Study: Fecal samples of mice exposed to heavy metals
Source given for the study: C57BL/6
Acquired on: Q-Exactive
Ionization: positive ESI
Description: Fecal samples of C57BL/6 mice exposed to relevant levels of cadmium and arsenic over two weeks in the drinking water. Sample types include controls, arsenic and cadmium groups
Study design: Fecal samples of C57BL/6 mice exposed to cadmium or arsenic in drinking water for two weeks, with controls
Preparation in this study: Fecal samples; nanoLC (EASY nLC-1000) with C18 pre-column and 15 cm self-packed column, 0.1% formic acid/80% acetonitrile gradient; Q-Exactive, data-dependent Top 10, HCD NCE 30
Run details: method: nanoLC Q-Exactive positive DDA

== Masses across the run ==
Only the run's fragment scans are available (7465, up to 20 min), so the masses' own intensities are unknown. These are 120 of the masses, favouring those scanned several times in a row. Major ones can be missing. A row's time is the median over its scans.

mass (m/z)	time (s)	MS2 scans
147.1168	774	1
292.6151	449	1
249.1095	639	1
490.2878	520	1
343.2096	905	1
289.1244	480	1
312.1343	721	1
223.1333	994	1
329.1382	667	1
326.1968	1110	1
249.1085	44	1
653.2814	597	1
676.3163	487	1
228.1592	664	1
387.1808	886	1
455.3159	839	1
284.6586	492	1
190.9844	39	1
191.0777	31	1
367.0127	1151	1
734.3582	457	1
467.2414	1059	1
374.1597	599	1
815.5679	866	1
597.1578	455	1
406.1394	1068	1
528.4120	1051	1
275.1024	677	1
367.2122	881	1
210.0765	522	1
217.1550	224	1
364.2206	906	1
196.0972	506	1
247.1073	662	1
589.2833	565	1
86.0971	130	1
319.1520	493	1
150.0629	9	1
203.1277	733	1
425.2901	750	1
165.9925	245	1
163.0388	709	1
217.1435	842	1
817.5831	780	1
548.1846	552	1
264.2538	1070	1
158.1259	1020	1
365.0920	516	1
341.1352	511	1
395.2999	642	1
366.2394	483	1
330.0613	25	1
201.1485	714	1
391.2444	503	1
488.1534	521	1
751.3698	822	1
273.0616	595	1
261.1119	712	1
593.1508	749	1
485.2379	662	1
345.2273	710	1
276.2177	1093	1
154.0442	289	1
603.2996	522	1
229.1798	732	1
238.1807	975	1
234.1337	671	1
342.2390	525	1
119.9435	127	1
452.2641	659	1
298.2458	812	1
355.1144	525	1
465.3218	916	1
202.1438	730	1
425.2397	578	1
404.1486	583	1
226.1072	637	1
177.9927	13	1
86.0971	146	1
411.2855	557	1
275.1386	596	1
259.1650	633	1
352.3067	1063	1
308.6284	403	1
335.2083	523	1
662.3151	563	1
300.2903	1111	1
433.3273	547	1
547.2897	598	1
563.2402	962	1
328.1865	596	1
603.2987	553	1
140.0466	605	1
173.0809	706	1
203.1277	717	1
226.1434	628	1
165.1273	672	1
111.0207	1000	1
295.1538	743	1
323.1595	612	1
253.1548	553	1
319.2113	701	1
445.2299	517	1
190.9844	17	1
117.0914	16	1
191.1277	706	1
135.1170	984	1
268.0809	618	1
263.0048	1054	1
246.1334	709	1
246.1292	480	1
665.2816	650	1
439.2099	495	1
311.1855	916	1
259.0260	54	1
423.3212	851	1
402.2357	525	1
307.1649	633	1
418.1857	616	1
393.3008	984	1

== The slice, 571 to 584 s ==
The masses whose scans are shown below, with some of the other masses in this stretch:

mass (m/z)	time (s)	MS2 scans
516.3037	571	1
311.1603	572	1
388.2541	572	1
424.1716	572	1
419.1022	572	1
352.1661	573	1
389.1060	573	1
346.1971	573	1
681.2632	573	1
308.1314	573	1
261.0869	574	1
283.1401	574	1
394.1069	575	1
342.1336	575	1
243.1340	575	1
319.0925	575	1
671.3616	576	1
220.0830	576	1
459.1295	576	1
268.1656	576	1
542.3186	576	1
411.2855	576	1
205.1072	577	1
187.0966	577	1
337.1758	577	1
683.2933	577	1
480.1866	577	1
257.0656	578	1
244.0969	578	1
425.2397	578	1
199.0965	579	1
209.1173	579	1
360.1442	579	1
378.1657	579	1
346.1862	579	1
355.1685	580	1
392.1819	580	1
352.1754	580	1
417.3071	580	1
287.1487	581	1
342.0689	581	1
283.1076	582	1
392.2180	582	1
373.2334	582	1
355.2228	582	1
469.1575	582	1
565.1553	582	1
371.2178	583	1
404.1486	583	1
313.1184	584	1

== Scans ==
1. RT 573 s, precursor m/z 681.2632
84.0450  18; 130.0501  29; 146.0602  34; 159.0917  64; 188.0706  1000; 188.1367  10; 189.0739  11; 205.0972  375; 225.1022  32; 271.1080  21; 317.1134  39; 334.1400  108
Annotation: By mass alone: 159.0917 C10H11N2+. Candidate ion formulas, none certain: C39H41N2O7S+ 0.08. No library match.

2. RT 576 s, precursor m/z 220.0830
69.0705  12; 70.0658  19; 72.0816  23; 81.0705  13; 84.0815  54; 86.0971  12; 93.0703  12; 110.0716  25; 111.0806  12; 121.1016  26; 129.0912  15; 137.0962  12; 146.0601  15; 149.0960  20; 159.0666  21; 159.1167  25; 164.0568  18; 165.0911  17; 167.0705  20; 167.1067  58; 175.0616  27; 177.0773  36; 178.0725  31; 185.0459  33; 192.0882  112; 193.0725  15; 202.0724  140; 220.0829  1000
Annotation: Likely formula C9H9N5O2 ([M+H]+, ion C9H10N5O2+).
Assigned peaks: m/z 220.0829 C9H10N5O2+ (precursor); m/z 202.0724 C9H8N5O+; m/z 193.0725 C8H9N4O2+; m/z 192.0882 C8H10N5O+; m/z 185.0459 C9H5N4O+; m/z 178.0725 C7H8N5O+; m/z 177.0773 C8H9N4O+; m/z 175.0616 C8H7N4O+; m/z 167.0705 C7H9N3O2+•; m/z 164.0568 C6H6N5O+; m/z 159.0666 C8H7N4+; m/z 110.0716 C5H8N3+; m/z 81.0705 C6H9+
Structure candidates for C9H9N5O2 [M+H]+, most likely first: 2-amino-6-propanoyl-3H-pteridin-4-one, CCC(=O)c1cnc2nc(N)[nH]c(=O)c2n1, p=30%; 2-amino-7-propanoyl-3H-pteridin-4-one, CCC(=O)c1cnc2c(=O)[nH]c(N)nc2n1, p=4%; Nc1nc2n[nH]c(CC#CCO)c2c(=O)[nH]1, p=4%; 2-amino-6-[(E)-prop-1-enyl]-3,8-dihydropteridine-4,7-dione, CC=Cc1nc2c(=O)[nH]c(N)nc2[nH]c1=O, p=4%; something else, p=58%

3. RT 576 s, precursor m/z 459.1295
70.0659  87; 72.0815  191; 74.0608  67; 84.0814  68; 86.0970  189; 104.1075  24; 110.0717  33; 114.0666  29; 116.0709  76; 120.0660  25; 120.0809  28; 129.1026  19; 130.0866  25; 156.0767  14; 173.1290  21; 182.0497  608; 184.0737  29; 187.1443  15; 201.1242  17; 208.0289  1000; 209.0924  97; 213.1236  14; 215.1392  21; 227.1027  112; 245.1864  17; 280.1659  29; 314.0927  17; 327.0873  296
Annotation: Likely formula C16H22N6O8S ([M+H]+, ion C16H23N6O8S+).
Assigned peaks: m/z 227.1027 C10H15N2O4+; m/z 209.0924 C10H13N2O3+; m/z 116.0709 C5H10NO2+; m/z 86.0970 C5H12N+; m/z 84.0814 C5H10N+; m/z 74.0608 C3H8NO+; m/z 72.0815 C4H10N+; m/z 70.0659 C4H8N+
Structure candidates for C16H22N6O8S [M+H]+, most likely first: CSc1nc(NC(=O)NC(C(=O)O)C(C)O)c2ncn(C3OC(CO)C(O)C3O)c2n1, p=44%; CSc1nc(N(C(N)=O)C(C(=O)O)C(C)O)c2ncn(C3OC(CO)C(O)C3O)c2n1, p=4%; something else, p=52%

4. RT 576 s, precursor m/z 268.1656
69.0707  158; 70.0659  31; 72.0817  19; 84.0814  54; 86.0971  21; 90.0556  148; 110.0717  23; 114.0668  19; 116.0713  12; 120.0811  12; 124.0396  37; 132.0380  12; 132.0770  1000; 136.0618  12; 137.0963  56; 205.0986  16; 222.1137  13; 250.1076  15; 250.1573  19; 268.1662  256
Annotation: Likely formula C13H21N3O3 ([M+H]+, ion C13H22N3O3+).
Assigned peaks: m/z 268.1662 C13H22N3O3+ (precursor); m/z 137.0963 C9H13O+; m/z 132.0770 C4H10N3O2+; m/z 90.0556 C3H8NO2+; m/z 84.0814 C5H10N+; m/z 69.0707 C5H9+

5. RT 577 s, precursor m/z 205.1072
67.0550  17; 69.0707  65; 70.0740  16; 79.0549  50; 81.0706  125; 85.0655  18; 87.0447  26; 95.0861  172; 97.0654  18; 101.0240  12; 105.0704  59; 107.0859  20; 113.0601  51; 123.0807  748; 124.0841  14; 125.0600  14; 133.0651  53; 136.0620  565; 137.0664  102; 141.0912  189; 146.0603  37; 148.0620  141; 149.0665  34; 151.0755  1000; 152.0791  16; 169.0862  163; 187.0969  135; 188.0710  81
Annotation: Likely formula C9H16O5 ([M+H]+, ion C9H17O5+).
Assigned peaks: m/z 187.0969 C9H15O4+; m/z 169.0862 C9H13O3+; m/z 151.0755 C9H11O2+; m/z 141.0912 C8H13O2+; m/z 133.0651 C9H9O+; m/z 123.0807 C8H11O+; m/z 113.0601 C6H9O2+; m/z 105.0704 C8H9+; m/z 95.0861 C7H11+; m/z 81.0706 C6H9+; m/z 79.0549 C6H7+; m/z 69.0707 C5H9+

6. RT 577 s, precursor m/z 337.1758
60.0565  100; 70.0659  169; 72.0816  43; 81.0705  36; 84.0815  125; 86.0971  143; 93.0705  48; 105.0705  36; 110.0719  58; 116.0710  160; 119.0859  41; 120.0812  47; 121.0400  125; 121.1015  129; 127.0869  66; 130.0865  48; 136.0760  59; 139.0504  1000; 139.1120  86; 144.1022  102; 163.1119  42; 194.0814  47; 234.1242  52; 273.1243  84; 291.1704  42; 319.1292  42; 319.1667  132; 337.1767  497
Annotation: Likely formula C17H24N2O5 ([M+H]+, ion C17H25N2O5+).
Assigned peaks: m/z 337.1767 C17H25N2O5+ (precursor); m/z 319.1667 C17H23N2O4+; m/z 291.1704 C16H23N2O3+; m/z 273.1243 C15H17N2O3+; m/z 194.0814 C10H12NO3+; m/z 163.1119 C11H15O+; m/z 144.1022 C7H14NO2+; m/z 139.1120 C9H15O+; m/z 139.0504 C6H7N2O2+; m/z 136.0760 C8H10NO+; m/z 130.0865 C6H12NO2+; m/z 127.0869 C6H11N2O+; m/z 121.1015 C9H13+; m/z 121.0400 C6H5N2O+; m/z 120.0812 C8H10N+; m/z 119.0859 C9H11+; m/z 116.0710 C5H10NO2+; m/z 93.0705 C7H9+; m/z 86.0971 C5H12N+; m/z 84.0815 C5H10N+; m/z 72.0816 C4H10N+; m/z 70.0659 C4H8N+

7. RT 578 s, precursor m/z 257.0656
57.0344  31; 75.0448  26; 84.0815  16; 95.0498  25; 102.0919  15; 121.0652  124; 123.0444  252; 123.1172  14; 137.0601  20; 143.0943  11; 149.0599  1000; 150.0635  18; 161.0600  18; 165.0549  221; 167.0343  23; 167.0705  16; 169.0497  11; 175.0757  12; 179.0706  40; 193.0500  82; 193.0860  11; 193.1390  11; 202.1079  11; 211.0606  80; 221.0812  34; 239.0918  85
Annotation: Likely formula C11H12O7 ([M+H]+, ion C11H13O7+).
Assigned peaks: m/z 211.0606 C10H11O5+; m/z 193.0500 C10H9O4+; m/z 165.0549 C9H9O3+; m/z 149.0599 C9H9O2+; m/z 123.0444 C7H7O2+; m/z 121.0652 C8H9O+

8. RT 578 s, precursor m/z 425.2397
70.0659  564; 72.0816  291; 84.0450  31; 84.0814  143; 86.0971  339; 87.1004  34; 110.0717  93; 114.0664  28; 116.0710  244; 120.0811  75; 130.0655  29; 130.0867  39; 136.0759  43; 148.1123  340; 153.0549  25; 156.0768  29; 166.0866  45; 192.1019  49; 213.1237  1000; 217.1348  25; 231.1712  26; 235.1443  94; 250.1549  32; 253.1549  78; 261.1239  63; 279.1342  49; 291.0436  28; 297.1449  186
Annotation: Composition C20H33N4O6+; not identified further.
Assigned peaks: m/z 297.1449 C14H21N2O5+; m/z 279.1342 C14H19N2O4+; m/z 261.1239 C14H17N2O3+; m/z 253.1549 C13H21N2O3+; m/z 235.1443 C13H19N2O2+; m/z 213.1237 C10H17N2O3+; m/z 192.1019 C11H14NO2+; m/z 166.0866 C9H12NO2+; m/z 148.1123 C10H14N+; m/z 136.0759 C8H10NO+; m/z 120.0811 C8H10N+; m/z 116.0710 C5H10NO2+; m/z 110.0717 C5H8N3+; m/z 86.0971 C5H12N+; m/z 84.0814 C5H10N+; m/z 72.0816 C4H10N+; m/z 70.0659 C4H8N+

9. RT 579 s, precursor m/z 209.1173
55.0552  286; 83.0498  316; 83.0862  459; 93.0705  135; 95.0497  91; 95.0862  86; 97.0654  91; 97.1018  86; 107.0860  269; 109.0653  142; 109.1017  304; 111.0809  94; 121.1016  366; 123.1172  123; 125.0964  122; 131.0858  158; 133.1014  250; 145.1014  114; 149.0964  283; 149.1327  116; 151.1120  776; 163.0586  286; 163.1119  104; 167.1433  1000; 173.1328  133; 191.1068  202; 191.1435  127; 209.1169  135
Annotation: Composition C12H17O3+; not identified further.
Assigned peaks: m/z 209.1169 C12H17O3+ (precursor); m/z 191.1068 C12H15O2+; m/z 163.1119 C11H15O+; m/z 151.1120 C10H15O+; m/z 149.0964 C10H13O+; m/z 145.1014 C11H13+; m/z 133.1014 C10H13+; m/z 131.0858 C10H11+; m/z 125.0964 C8H13O+; m/z 123.1172 C9H15+; m/z 121.1016 C9H13+; m/z 111.0809 C7H11O+; m/z 109.1017 C8H13+; m/z 109.0653 C7H9O+; m/z 107.0860 C8H11+; m/z 97.1018 C7H13+; m/z 97.0654 C6H9O+; m/z 95.0862 C7H11+; m/z 95.0497 C6H7O+; m/z 93.0705 C7H9+; m/z 83.0862 C6H11+; m/z 83.0498 C5H7O+; m/z 55.0552 C4H7+

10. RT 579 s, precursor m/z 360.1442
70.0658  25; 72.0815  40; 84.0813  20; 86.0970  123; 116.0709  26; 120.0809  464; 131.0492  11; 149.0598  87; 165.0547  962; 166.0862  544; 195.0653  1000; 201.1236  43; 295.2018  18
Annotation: Likely formula C19H21NO6 ([M+H]+, ion C19H22NO6+).
Assigned peaks: m/z 195.0653 C10H11O4+; m/z 166.0862 C9H12NO2+; m/z 165.0547 C9H9O3+; m/z 149.0598 C9H9O2+; m/z 120.0809 C8H10N+; m/z 86.0970 C5H12N+; m/z 72.0815 C4H10N+

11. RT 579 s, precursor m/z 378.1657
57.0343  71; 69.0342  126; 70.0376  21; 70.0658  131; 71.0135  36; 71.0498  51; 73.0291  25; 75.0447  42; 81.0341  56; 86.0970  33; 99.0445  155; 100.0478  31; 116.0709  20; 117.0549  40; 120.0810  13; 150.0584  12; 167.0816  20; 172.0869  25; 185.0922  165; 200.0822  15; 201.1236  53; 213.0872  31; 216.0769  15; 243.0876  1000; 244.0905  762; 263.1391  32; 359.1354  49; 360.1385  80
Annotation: By mass alone: 99.0445 C5H7O2+, 81.0341 C5H5O+, 71.0498 C4H7O+, 70.0658 C4H8N+, 69.0342 C4H5O+, 57.0343 C3H5O+. Formula: undetermined. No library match.

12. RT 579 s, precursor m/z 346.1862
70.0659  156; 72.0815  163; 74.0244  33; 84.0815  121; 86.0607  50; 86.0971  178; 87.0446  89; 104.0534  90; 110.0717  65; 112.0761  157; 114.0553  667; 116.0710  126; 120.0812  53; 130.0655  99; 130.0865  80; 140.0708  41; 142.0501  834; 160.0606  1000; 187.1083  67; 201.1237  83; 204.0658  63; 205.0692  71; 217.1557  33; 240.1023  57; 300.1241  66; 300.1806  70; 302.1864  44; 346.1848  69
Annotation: By mass alone: 142.0501 C6H8NO3+, 130.0655 C9H8N+, 120.0812 C8H10N+, 116.0710 C5H10NO2+, 114.0553 C5H8NO2+, 87.0446 C4H7O2+, 86.0971 C5H12N+, 84.0815 C5H10N+, 72.0815 C4H10N+, 70.0659 C4H8N+. Possible markers: 86.0971 (leucine or isoleucine immonium), 70.0659 (proline immonium). Formula: undetermined. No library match.

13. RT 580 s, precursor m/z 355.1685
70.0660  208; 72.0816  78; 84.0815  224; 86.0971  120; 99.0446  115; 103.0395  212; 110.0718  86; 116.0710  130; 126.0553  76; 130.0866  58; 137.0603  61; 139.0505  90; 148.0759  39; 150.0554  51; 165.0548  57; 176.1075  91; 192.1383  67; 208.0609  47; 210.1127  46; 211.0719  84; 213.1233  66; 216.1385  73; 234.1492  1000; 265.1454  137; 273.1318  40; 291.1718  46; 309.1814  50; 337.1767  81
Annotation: By mass alone: 139.0505 C6H7N2O2+, 116.0710 C5H10NO2+, 103.0395 C4H7O3+, 99.0446 C5H7O2+, 86.0971 C5H12N+, 84.0815 C5H10N+, 72.0816 C4H10N+, 70.0660 C4H8N+. Possible markers: 84.0815 (lysine or pipecolate immonium), 70.0660 (proline immonium). Candidate ion formulas, none certain: C17H27N2O4S+ 0.35. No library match.

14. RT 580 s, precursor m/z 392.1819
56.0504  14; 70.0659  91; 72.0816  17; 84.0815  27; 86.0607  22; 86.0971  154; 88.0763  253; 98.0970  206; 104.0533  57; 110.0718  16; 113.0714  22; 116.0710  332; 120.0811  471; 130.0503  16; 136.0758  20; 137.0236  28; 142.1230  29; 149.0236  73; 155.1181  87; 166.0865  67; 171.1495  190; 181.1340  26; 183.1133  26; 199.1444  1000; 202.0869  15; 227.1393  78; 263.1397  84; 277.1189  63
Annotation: Candidate ion formulas, none certain: C19H26N3O6+ 0.51. Top candidate: [M+H]+ of C19H25N3O6. If C19H26N3O6+: fragment formulas: 277.1189 C14H17N2O4+, 263.1397 C14H19N2O3+, 227.1393 C11H19N2O3+, 199.1444 C10H19N2O2+, 171.1495 C9H19N2O+, 166.0865 C9H12NO2+, 155.1181 C8H15N2O+, 149.0236 C8H5O3+, 120.0811 C8H10N+, 116.0710 C5H10NO2+, 98.0970 C6H12N+, 88.0763 C4H10NO+, 86.0971 C5H12N+, 70.0659 C4H8N+. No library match.

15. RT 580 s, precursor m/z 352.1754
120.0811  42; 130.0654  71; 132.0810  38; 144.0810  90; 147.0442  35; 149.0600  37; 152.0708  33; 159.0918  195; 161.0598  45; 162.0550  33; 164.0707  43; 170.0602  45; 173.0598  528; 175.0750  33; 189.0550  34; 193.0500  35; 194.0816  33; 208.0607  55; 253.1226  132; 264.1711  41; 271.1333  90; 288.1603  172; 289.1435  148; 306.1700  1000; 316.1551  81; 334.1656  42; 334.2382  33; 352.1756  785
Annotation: Likely formula C18H25NO6 ([M+H]+, ion C18H26NO6+).
Assigned peaks: m/z 352.1756 C18H26NO6+ (precursor); m/z 334.1656 C18H24NO5+; m/z 316.1551 C18H22NO4+; m/z 306.1700 C17H24NO4+; m/z 289.1435 C17H21O4+; m/z 288.1603 C17H22NO3+; m/z 271.1333 C17H19O3+; m/z 253.1226 C17H17O2+; m/z 208.0607 C10H10NO4+; m/z 173.0598 C11H9O2+; m/z 170.0602 C11H8NO+; m/z 164.0707 C9H10NO2+; m/z 161.0598 C10H9O2+; m/z 144.0810 C10H10N+; m/z 130.0654 C9H8N+; m/z 120.0811 C8H10N+
Structure candidates for C18H25NO6 [M+H]+, most likely first: O=C(O)CCCCCCCC1NC(C(=O)O)Cc2cc(O)c(O)cc21 (in silico), p=15%; something else, p=85%

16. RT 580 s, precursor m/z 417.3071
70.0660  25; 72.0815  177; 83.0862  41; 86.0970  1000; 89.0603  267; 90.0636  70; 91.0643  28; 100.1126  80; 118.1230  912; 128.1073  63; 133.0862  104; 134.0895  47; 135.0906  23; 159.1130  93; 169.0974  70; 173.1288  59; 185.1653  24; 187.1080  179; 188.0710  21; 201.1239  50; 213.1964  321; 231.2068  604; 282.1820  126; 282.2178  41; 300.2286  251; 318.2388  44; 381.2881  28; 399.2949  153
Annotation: Likely formula C20H40N4O5 ([M+H]+, ion C20H41N4O5+).
Assigned peaks: m/z 318.2388 C15H32N3O4+; m/z 300.2286 C15H30N3O3+; m/z 282.2178 C15H28N3O2+; m/z 231.2068 C12H27N2O2+; m/z 213.1964 C12H25N2O+; m/z 201.1239 C9H17N2O3+; m/z 187.1080 C8H15N2O3+; m/z 173.1288 C8H17N2O2+; m/z 169.0974 C8H13N2O2+; m/z 159.1130 C7H15N2O2+; m/z 128.1073 C7H14NO+; m/z 118.1230 C6H16NO+; m/z 100.1126 C6H14N+; m/z 86.0970 C5H12N+; m/z 83.0862 C6H11+; m/z 72.0815 C4H10N+

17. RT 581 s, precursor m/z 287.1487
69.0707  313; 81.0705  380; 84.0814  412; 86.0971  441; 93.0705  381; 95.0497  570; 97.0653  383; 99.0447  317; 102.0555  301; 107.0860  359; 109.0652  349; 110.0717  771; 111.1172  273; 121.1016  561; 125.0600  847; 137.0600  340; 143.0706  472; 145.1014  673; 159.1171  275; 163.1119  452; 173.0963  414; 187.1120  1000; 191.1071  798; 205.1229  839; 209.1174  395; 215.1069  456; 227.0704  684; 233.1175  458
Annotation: Losses from the precursor: 3 H2O to 233.1175, C6H8O6 to 111.1172, C6H12O6 to 107.0860. By mass alone: 121.1016 C9H13+, 111.1172 C8H15+, 107.0860 C8H11+, 102.0555 C4H8NO2+, 99.0447 C5H7O2+, 97.0653 C6H9O+, 95.0497 C6H7O+, 93.0705 C7H9+, 86.0971 C5H12N+, 84.0814 C5H10N+, 81.0705 C6H9+, 69.0707 C5H9+. Possible markers: 86.0971 (leucine or isoleucine immonium), 84.0814 (lysine or pipecolate immonium). Formula: undetermined. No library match.

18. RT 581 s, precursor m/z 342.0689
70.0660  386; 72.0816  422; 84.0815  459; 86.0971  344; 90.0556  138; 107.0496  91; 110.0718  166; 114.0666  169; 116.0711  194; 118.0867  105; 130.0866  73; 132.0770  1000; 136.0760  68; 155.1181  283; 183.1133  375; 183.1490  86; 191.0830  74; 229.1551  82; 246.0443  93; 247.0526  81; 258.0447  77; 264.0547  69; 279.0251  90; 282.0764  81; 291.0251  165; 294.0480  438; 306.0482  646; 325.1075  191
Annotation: Losses from the precursor: 2 H2O to 306.0482. By mass alone: 118.0867 C5H12NO2+, 116.0711 C5H10NO2+, 107.0496 C7H7O+, 90.0556 C3H8NO2+, 86.0971 C5H12N+, 84.0815 C5H10N+, 72.0816 C4H10N+, 70.0660 C4H8N+. Possible markers: 86.0971 (leucine or isoleucine immonium), 84.0815 (lysine or pipecolate immonium), 70.0660 (proline immonium). Formula: undetermined. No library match.

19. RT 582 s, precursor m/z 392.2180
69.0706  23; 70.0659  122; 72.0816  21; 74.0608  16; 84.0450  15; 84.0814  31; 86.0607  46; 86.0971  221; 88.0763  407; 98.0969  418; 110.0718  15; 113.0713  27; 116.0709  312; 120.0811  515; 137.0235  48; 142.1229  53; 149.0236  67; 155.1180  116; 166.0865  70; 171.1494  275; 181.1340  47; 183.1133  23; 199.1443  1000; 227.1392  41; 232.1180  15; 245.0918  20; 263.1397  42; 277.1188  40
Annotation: Ion formula probably C20H30N3O5+.
Assigned peaks: m/z 263.1397 C14H19N2O3+; m/z 227.1392 C11H19N2O3+; m/z 199.1443 C10H19N2O2+; m/z 181.1340 C10H17N2O+; m/z 171.1494 C9H19N2O+; m/z 166.0865 C9H12NO2+; m/z 155.1180 C8H15N2O+; m/z 149.0236 C8H5O3+; m/z 142.1229 C8H16NO+; m/z 137.0235 C7H5O3+; m/z 120.0811 C8H10N+; m/z 116.0709 C5H10NO2+; m/z 98.0969 C6H12N+; m/z 88.0763 C4H10NO+; m/z 86.0971 C5H12N+; m/z 86.0607 C4H8NO+; m/z 70.0659 C4H8N+

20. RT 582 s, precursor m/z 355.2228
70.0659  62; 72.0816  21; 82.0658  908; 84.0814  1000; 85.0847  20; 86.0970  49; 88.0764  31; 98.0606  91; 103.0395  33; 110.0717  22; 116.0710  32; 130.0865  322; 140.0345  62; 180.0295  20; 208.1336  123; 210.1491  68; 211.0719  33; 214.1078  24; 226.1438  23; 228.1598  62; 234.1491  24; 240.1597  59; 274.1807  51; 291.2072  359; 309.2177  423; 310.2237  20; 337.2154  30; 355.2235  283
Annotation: Composition C18H31N2O5+; not identified further. This ion alone may not settle the call.
Assigned peaks: m/z 355.2235 C18H31N2O5+ (precursor); m/z 309.2177 C17H29N2O3+; m/z 291.2072 C17H27N2O2+; m/z 274.1807 C17H24NO2+; m/z 240.1597 C13H22NO3+; m/z 228.1598 C12H22NO3+; m/z 210.1491 C12H20NO2+; m/z 208.1336 C12H18NO2+; m/z 140.0345 C6H6NO3+; m/z 130.0865 C6H12NO2+; m/z 98.0606 C5H8NO+; m/z 86.0970 C5H12N+; m/z 84.0814 C5H10N+; m/z 82.0658 C5H8N+; m/z 70.0659 C4H8N+

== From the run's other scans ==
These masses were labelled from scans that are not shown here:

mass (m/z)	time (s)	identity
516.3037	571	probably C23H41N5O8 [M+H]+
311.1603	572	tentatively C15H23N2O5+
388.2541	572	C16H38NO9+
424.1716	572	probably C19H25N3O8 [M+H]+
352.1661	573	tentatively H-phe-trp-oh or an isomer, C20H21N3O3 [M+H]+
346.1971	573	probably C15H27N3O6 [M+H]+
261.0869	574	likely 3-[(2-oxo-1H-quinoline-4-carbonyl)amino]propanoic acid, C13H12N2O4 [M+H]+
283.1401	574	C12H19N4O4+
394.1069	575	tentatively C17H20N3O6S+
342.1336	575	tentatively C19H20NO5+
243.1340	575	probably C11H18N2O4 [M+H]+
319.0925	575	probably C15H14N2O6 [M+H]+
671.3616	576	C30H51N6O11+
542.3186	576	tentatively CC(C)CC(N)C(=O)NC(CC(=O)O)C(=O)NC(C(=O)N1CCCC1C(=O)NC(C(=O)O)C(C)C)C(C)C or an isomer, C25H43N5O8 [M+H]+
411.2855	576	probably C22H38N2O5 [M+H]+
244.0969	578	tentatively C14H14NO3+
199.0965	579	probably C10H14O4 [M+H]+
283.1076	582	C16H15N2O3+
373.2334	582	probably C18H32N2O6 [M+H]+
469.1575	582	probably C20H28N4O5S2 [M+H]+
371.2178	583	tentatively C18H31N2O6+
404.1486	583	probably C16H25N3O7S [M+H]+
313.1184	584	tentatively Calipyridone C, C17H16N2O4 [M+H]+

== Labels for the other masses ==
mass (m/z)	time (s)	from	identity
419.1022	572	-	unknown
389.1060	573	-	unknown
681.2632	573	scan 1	unknown
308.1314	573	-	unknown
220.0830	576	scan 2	probably C9H9N5O2 [M+H]+
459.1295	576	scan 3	probably C16H22N6O8S [M+H]+
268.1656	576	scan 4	probably C13H21N3O3 [M+H]+
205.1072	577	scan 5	probably C9H16O5 [M+H]+
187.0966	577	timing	probably [M+H-H2O]+ of the molecule that gives 205.1072 (C9H16O5)
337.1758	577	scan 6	probably C17H24N2O5 [M+H]+
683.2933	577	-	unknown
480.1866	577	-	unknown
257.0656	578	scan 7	probably C11H12O7 [M+H]+
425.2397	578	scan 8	C20H33N4O6+
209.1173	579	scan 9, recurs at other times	C12H17O3+ (perhaps background, or a peak's tail)
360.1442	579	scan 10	probably C19H21NO6 [M+H]+
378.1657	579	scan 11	unknown
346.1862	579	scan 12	unknown
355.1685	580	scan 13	unknown
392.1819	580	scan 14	unknown
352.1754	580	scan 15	probably C18H25NO6 [M+H]+
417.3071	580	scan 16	probably C20H40N4O5 [M+H]+
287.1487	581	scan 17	unknown
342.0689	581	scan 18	unknown
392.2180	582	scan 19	tentatively C20H30N3O5+
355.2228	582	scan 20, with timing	probably [M+H-H2O]+ of the molecule that gives 373.2334 (C18H32N2O6)
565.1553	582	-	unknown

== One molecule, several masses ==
- At 577 s, 2 masses probably come from one molecule, C9H16O5: 205.1072 [M+H]+ and 187.0966 [M+H-H2O]+.
- At 582 s, 2 masses probably come from one molecule, C18H32N2O6: 373.2334 [M+H]+ and 355.2228 [M+H-H2O]+.